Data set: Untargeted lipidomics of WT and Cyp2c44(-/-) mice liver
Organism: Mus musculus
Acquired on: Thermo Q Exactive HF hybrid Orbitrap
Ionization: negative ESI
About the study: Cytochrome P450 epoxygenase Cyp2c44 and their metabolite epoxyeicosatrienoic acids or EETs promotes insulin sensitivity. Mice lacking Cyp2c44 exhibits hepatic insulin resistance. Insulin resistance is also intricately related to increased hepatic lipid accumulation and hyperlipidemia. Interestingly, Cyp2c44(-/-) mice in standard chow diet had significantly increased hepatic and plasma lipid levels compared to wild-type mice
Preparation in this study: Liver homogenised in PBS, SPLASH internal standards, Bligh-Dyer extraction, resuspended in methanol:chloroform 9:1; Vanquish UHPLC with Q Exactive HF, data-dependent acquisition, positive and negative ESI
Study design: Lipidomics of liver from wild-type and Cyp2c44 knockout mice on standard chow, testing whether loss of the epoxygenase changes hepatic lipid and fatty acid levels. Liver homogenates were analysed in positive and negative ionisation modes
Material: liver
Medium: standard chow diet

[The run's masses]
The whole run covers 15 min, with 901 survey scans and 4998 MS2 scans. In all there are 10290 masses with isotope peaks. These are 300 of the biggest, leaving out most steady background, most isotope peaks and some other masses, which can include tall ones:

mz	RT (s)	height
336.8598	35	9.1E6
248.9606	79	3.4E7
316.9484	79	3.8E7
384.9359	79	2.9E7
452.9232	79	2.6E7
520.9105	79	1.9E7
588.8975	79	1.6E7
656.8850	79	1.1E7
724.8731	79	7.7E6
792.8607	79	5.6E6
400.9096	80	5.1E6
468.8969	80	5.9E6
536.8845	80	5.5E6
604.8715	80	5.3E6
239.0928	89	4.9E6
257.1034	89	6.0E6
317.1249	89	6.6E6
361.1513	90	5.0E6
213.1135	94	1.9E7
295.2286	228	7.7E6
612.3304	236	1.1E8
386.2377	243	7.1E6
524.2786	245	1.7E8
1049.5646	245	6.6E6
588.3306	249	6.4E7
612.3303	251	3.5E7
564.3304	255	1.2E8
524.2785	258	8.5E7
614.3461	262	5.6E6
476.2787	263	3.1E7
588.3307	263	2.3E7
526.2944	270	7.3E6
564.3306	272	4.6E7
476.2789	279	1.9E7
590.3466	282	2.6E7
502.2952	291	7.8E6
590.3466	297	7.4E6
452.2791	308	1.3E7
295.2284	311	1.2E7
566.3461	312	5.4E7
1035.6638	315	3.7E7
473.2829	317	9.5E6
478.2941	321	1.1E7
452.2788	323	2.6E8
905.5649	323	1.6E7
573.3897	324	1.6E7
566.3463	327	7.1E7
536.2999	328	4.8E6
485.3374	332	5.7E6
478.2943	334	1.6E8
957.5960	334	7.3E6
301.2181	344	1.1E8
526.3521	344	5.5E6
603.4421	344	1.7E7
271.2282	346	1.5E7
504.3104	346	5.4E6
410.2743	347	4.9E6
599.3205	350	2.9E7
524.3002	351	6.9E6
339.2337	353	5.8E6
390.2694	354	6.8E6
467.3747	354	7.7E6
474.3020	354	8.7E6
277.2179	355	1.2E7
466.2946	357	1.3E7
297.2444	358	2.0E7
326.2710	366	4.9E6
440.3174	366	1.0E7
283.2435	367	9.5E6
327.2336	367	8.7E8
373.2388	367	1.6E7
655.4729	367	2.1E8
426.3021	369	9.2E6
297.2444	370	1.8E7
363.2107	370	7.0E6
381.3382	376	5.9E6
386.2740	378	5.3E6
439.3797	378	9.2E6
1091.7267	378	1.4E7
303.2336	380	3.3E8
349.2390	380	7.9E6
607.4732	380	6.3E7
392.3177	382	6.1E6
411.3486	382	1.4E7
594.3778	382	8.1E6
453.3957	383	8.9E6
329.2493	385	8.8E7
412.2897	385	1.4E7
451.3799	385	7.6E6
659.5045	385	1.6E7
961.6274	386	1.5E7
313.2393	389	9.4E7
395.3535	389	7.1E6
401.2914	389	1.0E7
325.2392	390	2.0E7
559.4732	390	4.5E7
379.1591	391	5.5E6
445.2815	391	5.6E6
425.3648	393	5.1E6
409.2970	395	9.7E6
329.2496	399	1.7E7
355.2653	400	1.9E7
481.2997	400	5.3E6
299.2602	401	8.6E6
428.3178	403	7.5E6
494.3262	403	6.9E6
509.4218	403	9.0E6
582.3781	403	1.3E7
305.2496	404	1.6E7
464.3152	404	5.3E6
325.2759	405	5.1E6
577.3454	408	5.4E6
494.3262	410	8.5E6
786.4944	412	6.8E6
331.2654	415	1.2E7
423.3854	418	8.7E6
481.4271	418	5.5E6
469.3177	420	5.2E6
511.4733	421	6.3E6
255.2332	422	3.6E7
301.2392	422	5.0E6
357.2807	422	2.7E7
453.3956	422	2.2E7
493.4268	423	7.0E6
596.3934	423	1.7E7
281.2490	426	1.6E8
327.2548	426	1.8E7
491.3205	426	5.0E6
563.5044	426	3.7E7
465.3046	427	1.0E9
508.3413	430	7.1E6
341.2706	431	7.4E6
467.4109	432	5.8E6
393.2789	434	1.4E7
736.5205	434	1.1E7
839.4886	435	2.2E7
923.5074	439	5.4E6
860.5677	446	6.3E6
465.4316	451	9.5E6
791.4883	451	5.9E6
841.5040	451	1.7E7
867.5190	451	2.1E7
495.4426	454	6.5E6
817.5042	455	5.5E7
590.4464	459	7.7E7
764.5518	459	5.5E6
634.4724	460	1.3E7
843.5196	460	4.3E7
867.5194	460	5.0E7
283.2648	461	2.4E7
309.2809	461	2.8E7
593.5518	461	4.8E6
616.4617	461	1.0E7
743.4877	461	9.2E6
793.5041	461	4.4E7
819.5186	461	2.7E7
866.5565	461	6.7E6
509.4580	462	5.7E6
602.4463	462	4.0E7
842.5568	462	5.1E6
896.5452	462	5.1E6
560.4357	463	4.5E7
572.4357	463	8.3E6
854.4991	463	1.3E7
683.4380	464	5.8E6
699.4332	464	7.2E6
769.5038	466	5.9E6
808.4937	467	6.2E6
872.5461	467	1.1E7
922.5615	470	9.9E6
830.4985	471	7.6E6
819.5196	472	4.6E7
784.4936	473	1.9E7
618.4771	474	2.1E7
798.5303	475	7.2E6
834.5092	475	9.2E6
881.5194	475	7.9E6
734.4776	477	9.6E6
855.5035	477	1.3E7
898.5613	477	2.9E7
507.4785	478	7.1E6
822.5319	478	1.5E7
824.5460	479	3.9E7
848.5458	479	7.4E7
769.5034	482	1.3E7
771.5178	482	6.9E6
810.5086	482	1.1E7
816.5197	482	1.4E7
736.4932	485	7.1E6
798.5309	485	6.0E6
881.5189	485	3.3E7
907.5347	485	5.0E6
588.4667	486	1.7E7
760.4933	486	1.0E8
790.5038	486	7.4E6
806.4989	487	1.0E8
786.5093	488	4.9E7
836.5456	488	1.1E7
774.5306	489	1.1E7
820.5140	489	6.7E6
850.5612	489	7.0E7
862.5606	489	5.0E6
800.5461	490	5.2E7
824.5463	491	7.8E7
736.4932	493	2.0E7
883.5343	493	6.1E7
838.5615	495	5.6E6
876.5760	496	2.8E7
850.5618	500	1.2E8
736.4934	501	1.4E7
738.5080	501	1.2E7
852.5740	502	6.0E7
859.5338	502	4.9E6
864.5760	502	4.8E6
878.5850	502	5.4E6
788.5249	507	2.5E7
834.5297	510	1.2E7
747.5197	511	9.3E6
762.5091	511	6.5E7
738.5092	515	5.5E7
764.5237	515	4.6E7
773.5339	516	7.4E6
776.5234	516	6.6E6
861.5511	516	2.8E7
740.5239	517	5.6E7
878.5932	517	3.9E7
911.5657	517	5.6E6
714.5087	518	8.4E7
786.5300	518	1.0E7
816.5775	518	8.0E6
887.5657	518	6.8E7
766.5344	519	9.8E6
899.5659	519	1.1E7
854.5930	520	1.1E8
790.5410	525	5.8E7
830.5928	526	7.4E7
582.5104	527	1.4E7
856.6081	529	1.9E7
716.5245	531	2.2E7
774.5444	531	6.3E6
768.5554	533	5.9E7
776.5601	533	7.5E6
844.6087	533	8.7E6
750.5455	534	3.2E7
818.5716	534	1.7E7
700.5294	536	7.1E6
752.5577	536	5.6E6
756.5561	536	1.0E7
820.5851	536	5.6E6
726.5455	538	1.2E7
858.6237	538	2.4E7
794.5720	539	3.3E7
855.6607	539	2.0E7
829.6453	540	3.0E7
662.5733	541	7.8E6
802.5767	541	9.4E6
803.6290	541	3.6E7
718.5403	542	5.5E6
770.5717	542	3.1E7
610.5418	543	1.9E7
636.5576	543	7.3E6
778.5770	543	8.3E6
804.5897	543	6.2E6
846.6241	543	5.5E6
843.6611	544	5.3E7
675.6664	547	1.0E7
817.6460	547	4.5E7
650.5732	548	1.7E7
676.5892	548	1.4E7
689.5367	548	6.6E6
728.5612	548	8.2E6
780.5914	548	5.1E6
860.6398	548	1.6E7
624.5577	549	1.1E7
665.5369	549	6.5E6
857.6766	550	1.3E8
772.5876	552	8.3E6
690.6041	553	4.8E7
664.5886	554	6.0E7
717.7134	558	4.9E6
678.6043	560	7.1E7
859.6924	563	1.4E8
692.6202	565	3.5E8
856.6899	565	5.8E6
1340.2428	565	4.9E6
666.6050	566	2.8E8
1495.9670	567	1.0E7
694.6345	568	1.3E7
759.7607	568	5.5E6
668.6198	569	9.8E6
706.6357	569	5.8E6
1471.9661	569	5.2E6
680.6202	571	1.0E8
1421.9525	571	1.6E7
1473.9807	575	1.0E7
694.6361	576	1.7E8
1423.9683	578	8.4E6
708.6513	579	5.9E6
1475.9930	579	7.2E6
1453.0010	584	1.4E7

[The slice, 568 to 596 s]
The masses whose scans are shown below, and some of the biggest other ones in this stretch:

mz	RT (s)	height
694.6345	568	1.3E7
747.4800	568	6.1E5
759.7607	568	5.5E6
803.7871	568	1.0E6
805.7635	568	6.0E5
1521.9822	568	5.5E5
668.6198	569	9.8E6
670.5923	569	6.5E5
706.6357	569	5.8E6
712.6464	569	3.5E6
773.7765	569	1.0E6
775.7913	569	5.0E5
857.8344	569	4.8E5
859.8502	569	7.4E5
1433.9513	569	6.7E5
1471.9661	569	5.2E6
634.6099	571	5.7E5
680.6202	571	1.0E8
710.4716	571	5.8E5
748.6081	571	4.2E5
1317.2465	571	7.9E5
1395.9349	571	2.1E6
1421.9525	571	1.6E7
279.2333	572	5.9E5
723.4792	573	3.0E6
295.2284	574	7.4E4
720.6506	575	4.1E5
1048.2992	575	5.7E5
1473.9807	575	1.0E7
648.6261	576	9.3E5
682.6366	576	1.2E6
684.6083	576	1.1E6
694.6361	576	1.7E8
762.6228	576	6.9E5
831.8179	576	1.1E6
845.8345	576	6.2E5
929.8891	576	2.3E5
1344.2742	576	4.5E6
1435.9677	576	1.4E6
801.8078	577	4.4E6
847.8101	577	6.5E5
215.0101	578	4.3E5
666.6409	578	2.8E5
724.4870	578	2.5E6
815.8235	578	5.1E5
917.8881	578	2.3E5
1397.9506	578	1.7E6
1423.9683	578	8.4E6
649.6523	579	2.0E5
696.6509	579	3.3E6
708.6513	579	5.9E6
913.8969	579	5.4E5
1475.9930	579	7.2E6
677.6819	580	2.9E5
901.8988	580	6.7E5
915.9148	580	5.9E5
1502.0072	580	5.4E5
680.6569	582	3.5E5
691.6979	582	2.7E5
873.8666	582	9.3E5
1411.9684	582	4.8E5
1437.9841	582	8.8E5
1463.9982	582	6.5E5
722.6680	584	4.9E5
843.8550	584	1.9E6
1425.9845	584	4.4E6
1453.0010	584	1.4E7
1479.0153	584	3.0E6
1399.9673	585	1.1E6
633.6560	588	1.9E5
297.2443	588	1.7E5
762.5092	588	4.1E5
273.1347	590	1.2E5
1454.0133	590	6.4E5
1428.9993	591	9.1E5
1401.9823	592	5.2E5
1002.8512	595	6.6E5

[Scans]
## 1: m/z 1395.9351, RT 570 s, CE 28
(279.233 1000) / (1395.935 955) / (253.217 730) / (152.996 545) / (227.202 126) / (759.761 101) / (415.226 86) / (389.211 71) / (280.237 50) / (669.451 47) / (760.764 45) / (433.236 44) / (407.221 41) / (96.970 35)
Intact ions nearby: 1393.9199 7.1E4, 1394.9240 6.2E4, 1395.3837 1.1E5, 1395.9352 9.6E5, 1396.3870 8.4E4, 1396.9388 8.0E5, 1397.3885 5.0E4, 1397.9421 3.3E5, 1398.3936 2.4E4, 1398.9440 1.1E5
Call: Tentative composition C77H137O17P2-.
Fragment ions: 152.996: C3H6O5P-; 227.202: C14H27O2-; 253.217: C16H29O2-; 279.233: C18H31O2-; 389.211: C19H34O6P-; 407.221: C19H36O7P-; 415.226: C21H36O6P-; 433.236: C21H38O7P-; 1395.935: precursor

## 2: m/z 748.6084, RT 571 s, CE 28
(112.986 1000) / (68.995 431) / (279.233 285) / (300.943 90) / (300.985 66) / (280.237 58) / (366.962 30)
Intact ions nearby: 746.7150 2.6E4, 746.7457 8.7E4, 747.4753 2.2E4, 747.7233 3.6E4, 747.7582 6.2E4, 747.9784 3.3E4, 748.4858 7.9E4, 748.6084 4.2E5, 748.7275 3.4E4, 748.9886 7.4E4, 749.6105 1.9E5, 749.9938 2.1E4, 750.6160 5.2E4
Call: Tentative composition C43H83NNaO7-. This ion alone may not settle the call.
Fragment ions: 112.986: C2H2NaO4-; 279.233: C18H31O2-

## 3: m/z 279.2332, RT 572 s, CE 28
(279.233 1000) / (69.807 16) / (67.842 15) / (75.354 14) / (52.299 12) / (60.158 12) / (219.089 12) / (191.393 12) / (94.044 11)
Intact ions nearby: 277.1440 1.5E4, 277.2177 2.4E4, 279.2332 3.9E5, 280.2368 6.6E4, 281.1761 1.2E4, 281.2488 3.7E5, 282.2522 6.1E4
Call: Tentative composition C18H31O2-. This scan alone may not settle the call.

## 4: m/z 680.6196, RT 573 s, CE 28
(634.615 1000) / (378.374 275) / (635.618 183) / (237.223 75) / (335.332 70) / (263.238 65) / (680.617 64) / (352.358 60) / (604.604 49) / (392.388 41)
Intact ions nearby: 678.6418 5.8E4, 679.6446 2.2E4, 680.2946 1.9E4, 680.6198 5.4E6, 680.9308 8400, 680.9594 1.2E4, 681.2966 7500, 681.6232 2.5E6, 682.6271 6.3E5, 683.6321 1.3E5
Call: Ion formula C42H82NO5-; adduct and structure open. Class: Sphingolipids.
Fragment ions: 237.223: C16H29O-; 263.238: C18H31O-; 335.332: C23H43O-; 378.374: C25H48NO-; 604.604: C40H78NO2- (C2H4O3 lost); 634.615: C41H80NO3- (CH2O2 lost); 680.617: precursor

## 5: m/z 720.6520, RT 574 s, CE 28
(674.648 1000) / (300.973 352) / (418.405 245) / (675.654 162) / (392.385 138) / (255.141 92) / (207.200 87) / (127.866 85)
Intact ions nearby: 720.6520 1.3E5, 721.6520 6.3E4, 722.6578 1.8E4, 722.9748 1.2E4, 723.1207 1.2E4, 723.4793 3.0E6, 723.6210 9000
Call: Ion formula C45H86NO5-; adduct and structure open. Class: Sphingolipids.
Fragment ions: 418.405: C28H52NO-; 674.648: C44H84NO3- (CH2O2 lost)

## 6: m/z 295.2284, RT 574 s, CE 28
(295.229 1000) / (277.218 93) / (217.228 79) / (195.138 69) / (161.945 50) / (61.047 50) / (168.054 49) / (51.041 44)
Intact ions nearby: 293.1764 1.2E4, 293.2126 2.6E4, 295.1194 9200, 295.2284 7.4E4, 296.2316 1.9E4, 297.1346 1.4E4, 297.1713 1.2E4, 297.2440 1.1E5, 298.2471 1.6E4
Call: Ion formula C18H31O3-; adduct and structure open.

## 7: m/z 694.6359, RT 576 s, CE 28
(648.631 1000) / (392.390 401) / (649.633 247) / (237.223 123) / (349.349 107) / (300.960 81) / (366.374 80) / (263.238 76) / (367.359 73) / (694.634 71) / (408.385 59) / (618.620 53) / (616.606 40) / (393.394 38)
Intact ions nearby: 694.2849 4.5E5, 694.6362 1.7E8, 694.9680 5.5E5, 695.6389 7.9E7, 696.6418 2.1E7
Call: Ion formula C43H84NO5-; adduct and structure open. Class: Sphingolipids.
Fragment ions: 237.223: C16H29O-; 263.238: C18H31O-; 349.349: C24H45O-; 366.374: C24H48NO-; 367.359: C24H47O2-; 392.390: C26H50NO-; 408.385: C26H50NO2-; 618.620: C41H80NO2- (C2H4O3 lost); 648.631: C42H82NO3- (CH2O2 lost); 694.634: precursor

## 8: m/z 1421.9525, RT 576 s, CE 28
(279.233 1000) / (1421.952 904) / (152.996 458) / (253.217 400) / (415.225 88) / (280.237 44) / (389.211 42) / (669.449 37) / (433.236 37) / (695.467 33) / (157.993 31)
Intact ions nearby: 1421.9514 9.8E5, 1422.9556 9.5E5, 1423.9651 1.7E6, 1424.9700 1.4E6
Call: Ion C79H139O17P2-, likely [M-H]- of C79H140O17P2; structure open. Class: Glycerophospholipids.
Fragment ions: 152.996: C3H6O5P-; 253.217: C16H29O2-; 279.233: C18H31O2-; 389.211: C19H34O6P-; 415.225: C21H36O6P-; 1421.952: precursor

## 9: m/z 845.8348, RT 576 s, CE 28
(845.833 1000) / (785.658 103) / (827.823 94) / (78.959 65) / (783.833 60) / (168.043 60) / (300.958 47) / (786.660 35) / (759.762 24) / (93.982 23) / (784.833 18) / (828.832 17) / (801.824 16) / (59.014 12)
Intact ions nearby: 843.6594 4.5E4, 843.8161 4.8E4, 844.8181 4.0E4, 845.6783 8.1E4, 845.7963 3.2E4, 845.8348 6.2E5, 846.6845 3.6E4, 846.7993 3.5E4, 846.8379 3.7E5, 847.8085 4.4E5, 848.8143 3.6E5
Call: Mass differences fit H2O to 827.823. Low-mass fragments fit 59.014 C2H3O2-. Formula: undetermined. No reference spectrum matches.

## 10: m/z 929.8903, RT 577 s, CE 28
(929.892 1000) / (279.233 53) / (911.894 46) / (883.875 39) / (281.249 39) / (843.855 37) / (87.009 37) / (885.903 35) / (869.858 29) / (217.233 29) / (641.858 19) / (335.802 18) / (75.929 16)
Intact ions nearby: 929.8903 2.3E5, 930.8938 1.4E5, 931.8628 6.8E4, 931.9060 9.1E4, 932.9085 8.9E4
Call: Tentative composition C61H117O5-.
Fragment ions: 87.009: C3H3O3-; 279.233: C18H31O2-; 281.249: C18H33O2-; 843.855: C57H111O3- (C4H6O2 lost); 885.903: C60H117O3- (CO2 lost); 929.892: precursor

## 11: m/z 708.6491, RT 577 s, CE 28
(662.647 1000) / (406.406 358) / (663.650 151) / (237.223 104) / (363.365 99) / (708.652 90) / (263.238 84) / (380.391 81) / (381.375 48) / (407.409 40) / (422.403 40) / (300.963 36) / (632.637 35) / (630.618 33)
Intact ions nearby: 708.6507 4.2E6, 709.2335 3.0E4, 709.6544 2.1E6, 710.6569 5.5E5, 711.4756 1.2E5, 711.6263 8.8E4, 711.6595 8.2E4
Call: Tentatively the lipid Cer 43:1;O2 (C43H85NO3, [M+HCOO]-).
Fragment ions: 237.223: C16H29O-; 263.238: C18H31O-; 363.365: C25H47O-; 380.391: C25H50NO-; 381.375: C25H49O2-; 406.406: C27H52NO-; 662.647: C43H84NO3- (CH2O2 lost); 708.652: precursor

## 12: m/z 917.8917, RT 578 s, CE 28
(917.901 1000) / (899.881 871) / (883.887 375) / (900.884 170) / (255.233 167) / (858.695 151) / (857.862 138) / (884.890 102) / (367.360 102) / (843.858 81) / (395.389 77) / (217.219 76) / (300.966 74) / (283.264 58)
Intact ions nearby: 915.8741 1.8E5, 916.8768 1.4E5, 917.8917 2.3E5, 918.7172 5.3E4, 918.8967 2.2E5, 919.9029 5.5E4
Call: Mass differences fit H2O to 899.881. Formula: undetermined. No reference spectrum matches.

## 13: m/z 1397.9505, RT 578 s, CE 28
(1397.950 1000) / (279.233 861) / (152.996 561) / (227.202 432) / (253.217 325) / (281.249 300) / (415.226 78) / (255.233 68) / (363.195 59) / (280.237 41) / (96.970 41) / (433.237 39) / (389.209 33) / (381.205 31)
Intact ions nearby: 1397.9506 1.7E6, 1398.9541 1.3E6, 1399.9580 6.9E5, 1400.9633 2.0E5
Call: Tentatively the lipid CL 68:5 (C77H140O17P2, [M-H]-).
Fragment ions: 96.970: H2O4P-; 152.996: C3H6O5P-; 227.202: C14H27O2-; 253.217: C16H29O2-; 255.233: C16H31O2-; 279.233: C18H31O2-; 281.249: C18H33O2-; 363.195: C17H32O6P-; 415.226: C21H36O6P-; 433.237: C21H38O7P-; 1397.950: precursor

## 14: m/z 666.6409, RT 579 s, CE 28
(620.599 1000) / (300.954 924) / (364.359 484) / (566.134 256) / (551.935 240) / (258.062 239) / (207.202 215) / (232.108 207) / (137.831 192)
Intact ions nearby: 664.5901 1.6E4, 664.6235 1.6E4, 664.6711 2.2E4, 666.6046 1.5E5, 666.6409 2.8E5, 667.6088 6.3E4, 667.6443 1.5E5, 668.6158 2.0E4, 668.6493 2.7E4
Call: Tentative composition C42H84NO4-. Much of the strong signal is not assigned to this ion.

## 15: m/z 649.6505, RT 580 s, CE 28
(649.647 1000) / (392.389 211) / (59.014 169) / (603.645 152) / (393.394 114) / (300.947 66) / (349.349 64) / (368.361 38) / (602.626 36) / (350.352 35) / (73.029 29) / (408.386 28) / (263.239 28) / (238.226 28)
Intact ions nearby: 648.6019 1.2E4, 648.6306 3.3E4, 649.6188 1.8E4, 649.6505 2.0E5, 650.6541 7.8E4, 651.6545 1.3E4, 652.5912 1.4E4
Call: Mass differences fit CH2O2 to 603.645. Low-mass fragments fit 59.014 C2H3O2-. Formula: undetermined. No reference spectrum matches.

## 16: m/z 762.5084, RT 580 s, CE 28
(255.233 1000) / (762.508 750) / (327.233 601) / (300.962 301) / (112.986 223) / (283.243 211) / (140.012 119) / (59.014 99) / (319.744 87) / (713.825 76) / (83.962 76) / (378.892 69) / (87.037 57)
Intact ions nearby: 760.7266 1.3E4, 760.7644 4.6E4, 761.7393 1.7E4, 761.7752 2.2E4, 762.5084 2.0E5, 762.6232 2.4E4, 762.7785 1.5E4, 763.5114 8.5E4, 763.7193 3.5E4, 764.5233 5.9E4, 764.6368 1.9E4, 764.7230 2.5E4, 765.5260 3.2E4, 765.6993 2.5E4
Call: Fragments are those of a phosphatidylethanolamine. Mass fits PE 16:0_22:6, C43H74NO8P, as [M-H]-.
Fragment ions: 59.014: C2H3O2-; 140.012: C2H7NO4P-; 255.233: C16H31O2-; 283.243: C21H31-; 327.233: C22H31O2-; 762.508: precursor

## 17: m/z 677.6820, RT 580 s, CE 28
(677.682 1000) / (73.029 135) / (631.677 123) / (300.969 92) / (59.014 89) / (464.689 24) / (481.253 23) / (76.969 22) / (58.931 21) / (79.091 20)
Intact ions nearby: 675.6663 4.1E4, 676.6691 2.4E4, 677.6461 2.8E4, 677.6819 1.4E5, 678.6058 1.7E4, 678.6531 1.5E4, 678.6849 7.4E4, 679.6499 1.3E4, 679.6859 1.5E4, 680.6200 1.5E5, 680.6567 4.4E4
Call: Tentative composition C45H89O3-. This scan alone may not settle the call.
Fragment ions: 59.014: C2H3O2-; 73.029: C3H5O2-; 631.677: C44H87O- (CH2O2 lost); 677.682: precursor

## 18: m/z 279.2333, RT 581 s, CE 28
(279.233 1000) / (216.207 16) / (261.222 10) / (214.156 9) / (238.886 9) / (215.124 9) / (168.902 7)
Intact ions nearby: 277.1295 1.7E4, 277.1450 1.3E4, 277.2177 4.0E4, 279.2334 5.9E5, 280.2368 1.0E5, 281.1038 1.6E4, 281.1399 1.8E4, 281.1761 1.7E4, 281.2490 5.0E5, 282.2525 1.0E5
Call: Tentative composition C18H31O2-. Possibly formed in the source.

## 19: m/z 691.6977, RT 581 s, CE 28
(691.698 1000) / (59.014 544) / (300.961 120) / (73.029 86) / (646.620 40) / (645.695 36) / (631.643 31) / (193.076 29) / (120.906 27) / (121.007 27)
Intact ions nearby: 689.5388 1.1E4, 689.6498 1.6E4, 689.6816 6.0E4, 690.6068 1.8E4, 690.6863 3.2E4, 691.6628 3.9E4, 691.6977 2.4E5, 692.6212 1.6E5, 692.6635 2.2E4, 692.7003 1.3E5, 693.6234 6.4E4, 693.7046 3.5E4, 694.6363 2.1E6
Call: Tentative composition C46H91O3-. This scan alone may not settle the call.
Fragment ions: 59.014: C2H3O2-; 73.029: C3H5O2-; 631.643: C43H83O2- (C3H8O lost); 645.695: C45H89O- (CH2O2 lost); 691.698: precursor

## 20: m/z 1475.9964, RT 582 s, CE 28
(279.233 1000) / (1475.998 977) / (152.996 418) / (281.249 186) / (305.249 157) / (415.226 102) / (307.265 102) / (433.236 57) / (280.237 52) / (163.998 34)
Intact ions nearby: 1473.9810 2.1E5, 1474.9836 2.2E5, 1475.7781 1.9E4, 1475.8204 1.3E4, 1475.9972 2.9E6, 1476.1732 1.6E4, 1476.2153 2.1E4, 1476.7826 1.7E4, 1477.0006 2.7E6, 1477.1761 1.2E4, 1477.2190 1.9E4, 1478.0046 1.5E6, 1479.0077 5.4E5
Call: Tentative composition C83H145O17P2-.
Fragment ions: 152.996: C3H6O5P-; 279.233: C18H31O2-; 281.249: C18H33O2-; 305.249: C20H33O2-; 307.265: C20H35O2-; 415.226: C21H36O6P-; 433.236: C21H38O7P-; 1475.998: precursor

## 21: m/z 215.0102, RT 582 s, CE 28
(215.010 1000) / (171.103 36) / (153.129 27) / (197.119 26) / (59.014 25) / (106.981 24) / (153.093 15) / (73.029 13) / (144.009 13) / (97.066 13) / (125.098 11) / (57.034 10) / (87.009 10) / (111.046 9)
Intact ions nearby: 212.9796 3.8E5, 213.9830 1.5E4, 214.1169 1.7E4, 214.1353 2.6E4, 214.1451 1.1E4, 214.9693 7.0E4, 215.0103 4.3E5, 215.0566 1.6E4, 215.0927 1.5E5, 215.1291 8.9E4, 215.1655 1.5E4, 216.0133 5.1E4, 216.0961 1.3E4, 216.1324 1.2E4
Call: Low-mass fragments fit 111.046 C6H7O2-, 87.009 C3H3O3-, 59.014 C2H3O2-, 57.034 C3H5O-. Formula: undetermined. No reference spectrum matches.

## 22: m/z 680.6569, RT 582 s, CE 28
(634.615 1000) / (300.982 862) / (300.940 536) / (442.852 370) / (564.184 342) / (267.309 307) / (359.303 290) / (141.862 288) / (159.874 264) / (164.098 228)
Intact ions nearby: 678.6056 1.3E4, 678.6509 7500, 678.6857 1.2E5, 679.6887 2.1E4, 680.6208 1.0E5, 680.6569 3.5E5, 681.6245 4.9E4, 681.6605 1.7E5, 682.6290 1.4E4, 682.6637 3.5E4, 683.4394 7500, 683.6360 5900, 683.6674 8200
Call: Tentative composition C43H86NO4-. Much of the strong signal is not assigned to this ion.

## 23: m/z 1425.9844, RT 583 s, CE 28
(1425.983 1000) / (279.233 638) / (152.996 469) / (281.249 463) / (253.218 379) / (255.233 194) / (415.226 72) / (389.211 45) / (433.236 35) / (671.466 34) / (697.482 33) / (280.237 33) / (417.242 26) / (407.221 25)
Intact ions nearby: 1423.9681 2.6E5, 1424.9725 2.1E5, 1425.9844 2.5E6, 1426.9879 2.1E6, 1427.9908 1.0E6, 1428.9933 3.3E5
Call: Tentative composition C79H143O17P2-. Class: Glycerophospholipids.
Fragment ions: 152.996: C3H6O5P-; 253.218: C16H29O2-; 255.233: C16H31O2-; 279.233: C18H31O2-; 281.249: C18H33O2-; 389.211: C19H34O6P-; 415.226: C21H36O6P-; 417.242: C21H38O6P-; 433.236: C21H38O7P-; 1425.983: precursor

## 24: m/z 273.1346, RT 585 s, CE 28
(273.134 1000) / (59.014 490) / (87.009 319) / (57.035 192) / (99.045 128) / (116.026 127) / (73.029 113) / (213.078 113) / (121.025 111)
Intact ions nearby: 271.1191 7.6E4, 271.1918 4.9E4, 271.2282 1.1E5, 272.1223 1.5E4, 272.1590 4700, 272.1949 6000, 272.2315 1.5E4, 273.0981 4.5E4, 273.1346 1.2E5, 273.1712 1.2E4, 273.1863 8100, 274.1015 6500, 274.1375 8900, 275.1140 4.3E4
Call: Ion formula C13H21O6-; adduct and structure open.
Fragment ions: 57.035: C3H5O-; 59.014: C2H3O2-; 73.029: C3H5O2-; 87.009: C3H3O3- (C10H18O3 lost); 99.045: C5H7O2- (C8H14O4 lost); 213.078: C10H13O5- (C3H8O lost); 273.134: precursor

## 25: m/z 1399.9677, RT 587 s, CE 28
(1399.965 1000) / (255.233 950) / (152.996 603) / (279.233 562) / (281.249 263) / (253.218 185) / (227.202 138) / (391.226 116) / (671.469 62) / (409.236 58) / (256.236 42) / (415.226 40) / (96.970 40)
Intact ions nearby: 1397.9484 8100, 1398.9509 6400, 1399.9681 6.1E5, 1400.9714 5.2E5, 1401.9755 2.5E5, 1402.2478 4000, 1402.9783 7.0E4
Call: Tentatively the lipid CL 68:4 (C77H142O17P2, [M-H]-).
Fragment ions: 96.970: H2O4P-; 152.996: C3H6O5P-; 227.202: C14H27O2-; 253.218: C16H29O2-; 255.233: C16H31O2-; 279.233: C18H31O2-; 281.249: C18H33O2-; 391.226: C19H36O6P-; 409.236: C19H38O7P-; 415.226: C21H36O6P-; 1399.965: precursor

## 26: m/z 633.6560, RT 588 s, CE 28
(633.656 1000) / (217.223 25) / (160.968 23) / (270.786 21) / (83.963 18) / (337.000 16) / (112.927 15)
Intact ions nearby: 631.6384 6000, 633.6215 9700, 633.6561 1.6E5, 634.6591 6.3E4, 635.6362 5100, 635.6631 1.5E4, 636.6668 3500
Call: Likely inorganic or metal-containing ion.

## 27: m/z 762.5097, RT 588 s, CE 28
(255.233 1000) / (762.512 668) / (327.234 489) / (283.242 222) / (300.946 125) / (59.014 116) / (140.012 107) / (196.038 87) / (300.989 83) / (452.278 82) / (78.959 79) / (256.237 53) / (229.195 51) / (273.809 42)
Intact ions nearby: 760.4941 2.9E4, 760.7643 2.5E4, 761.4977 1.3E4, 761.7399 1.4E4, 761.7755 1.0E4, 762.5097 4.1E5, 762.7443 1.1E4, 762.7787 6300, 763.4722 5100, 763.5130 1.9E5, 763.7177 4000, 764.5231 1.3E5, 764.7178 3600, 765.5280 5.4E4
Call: [M-H]- of PE 16:0_22:6, C43H74NO8P (rule-based lipid annotation).
Fragment ions: 59.014: C2H3O2-; 78.959: O3P-; 140.012: C2H7NO4P-; 196.038: C5H11NO5P-; 255.233: C16H31O2-; 327.234: C22H31O2-; 452.278: C21H43NO7P-; 762.512: precursor

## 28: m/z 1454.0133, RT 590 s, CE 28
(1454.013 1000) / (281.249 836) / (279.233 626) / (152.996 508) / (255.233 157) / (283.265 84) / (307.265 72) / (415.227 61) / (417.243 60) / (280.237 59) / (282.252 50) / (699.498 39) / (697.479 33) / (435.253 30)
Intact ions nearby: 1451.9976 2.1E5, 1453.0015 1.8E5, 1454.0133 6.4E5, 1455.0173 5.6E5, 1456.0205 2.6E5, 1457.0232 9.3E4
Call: Tentative composition C81H147O17P2-. This spectrum alone may not be enough to confirm it.
Fragment ions: 152.996: C3H6O5P-; 255.233: C16H31O2-; 279.233: C18H31O2-; 281.249: C18H33O2-; 283.265: C18H35O2-; 307.265: C20H35O2-; 415.227: C21H36O6P-; 1454.013: precursor

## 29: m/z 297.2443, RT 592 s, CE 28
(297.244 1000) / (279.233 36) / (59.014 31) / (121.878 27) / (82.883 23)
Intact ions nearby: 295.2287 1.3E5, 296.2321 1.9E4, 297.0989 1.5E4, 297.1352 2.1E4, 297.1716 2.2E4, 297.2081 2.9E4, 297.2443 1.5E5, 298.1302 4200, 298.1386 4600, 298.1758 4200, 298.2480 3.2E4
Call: Ion formula C18H33O3-; adduct and structure open.
Fragment ions: 59.014: C2H3O2-; 279.233: C18H31O2- (H2O lost); 297.244: precursor

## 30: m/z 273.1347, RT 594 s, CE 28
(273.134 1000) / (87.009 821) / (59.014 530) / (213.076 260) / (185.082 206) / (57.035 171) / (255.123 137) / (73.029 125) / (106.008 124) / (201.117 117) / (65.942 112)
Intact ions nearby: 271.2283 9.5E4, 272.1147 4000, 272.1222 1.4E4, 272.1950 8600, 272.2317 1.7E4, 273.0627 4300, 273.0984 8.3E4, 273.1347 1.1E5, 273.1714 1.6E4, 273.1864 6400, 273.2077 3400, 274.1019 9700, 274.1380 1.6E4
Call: Ion formula C13H21O6-; adduct and structure open.
Fragment ions: 57.035: C3H5O-; 59.014: C2H3O2-; 73.029: C3H5O2-; 87.009: C3H3O3- (C10H18O3 lost); 185.082: C9H13O4- (C4H8O2 lost); 213.076: C10H13O5- (C3H8O lost); 273.134: precursor

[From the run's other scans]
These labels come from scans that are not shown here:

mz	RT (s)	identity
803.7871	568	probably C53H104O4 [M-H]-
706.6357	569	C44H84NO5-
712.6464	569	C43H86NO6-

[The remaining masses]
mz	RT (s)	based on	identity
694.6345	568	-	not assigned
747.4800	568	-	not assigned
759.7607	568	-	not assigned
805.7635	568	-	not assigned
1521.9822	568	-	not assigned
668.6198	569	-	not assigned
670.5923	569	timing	probably [M+Cl]- of the molecule that gives 680.6202 (C41H81NO3)
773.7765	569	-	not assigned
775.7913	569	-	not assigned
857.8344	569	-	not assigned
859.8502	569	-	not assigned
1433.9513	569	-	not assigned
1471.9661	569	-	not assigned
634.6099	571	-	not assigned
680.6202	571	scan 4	C42H82NO5-, which with 670.5923 and 748.6081 fits [M+HCOO]- of C41H81NO3
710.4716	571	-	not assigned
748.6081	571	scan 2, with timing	probably [M+HCOO+HCOONa]- of the molecule that gives 680.6202 (C41H81NO3)
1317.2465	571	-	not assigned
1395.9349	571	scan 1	tentatively C77H137O17P2-
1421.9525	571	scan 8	probably C79H140O17P2 [M-H]-
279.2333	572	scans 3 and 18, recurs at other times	tentatively C18H31O2- (perhaps background, or a peak's tail)
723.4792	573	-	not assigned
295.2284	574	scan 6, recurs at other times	probably C18H31O3- (perhaps background, or a peak's tail)
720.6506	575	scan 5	C45H86NO5-
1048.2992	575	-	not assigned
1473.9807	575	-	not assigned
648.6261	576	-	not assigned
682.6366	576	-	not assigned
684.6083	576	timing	probably [M+Cl]- of the molecule that gives 694.6361 (C42H83NO3)
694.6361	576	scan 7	C43H84NO5-, which with 684.6083 and 762.6228 fits [M+HCOO]- of C42H83NO3
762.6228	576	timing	probably [M+HCOO+HCOONa]- of the molecule that gives 694.6361 (C42H83NO3)
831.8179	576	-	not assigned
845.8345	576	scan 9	not assigned
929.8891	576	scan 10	tentatively C61H117O5-
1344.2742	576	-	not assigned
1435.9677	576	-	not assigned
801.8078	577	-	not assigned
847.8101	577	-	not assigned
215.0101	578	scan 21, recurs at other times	not assigned (perhaps background, or a peak's tail)
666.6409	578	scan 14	tentatively C42H84NO4- (the spectrum may be mixed)
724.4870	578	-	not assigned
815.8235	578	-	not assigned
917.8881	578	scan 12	not assigned
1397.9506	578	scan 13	tentatively CL 68:5, C77H140O17P2 [M-H]-
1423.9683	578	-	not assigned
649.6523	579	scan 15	not assigned
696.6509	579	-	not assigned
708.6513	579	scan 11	tentatively Cer 43:1;O2, C43H85NO3 [M+HCOO]-
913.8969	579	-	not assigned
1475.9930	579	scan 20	tentatively C83H145O17P2-
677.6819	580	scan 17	tentatively C45H89O3-
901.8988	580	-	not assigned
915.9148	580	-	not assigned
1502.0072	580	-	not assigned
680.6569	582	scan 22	tentatively C43H86NO4- (the spectrum may be mixed)
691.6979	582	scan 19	tentatively C46H91O3-
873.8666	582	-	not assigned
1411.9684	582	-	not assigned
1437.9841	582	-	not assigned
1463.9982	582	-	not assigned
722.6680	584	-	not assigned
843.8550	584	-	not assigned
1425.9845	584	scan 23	tentatively C79H143O17P2-
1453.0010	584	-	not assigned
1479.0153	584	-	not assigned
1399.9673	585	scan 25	tentatively CL 68:4, C77H142O17P2 [M-H]-
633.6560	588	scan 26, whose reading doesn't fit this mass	not assigned
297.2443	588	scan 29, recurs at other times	C18H33O3- (perhaps background, or a peak's tail)
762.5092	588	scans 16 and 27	PE 16:0_22:6, C43H74NO8P [M-H]-
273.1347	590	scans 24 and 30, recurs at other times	C13H21O6- (perhaps background, or a peak's tail)
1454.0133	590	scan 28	tentatively C81H147O17P2-
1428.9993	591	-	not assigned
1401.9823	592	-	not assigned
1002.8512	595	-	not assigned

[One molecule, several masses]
- At 571 s, 3 masses probably come from one molecule, C41H81NO3: 680.6202 [M+HCOO]-, 670.5923 [M+Cl]- and 748.6081 [M+HCOO+HCOONa]-.
- At 576 s, 3 masses probably come from one molecule, C42H83NO3: 694.6361 [M+HCOO]-, 684.6083 [M+Cl]- and 762.6228 [M+HCOO+HCOONa]-.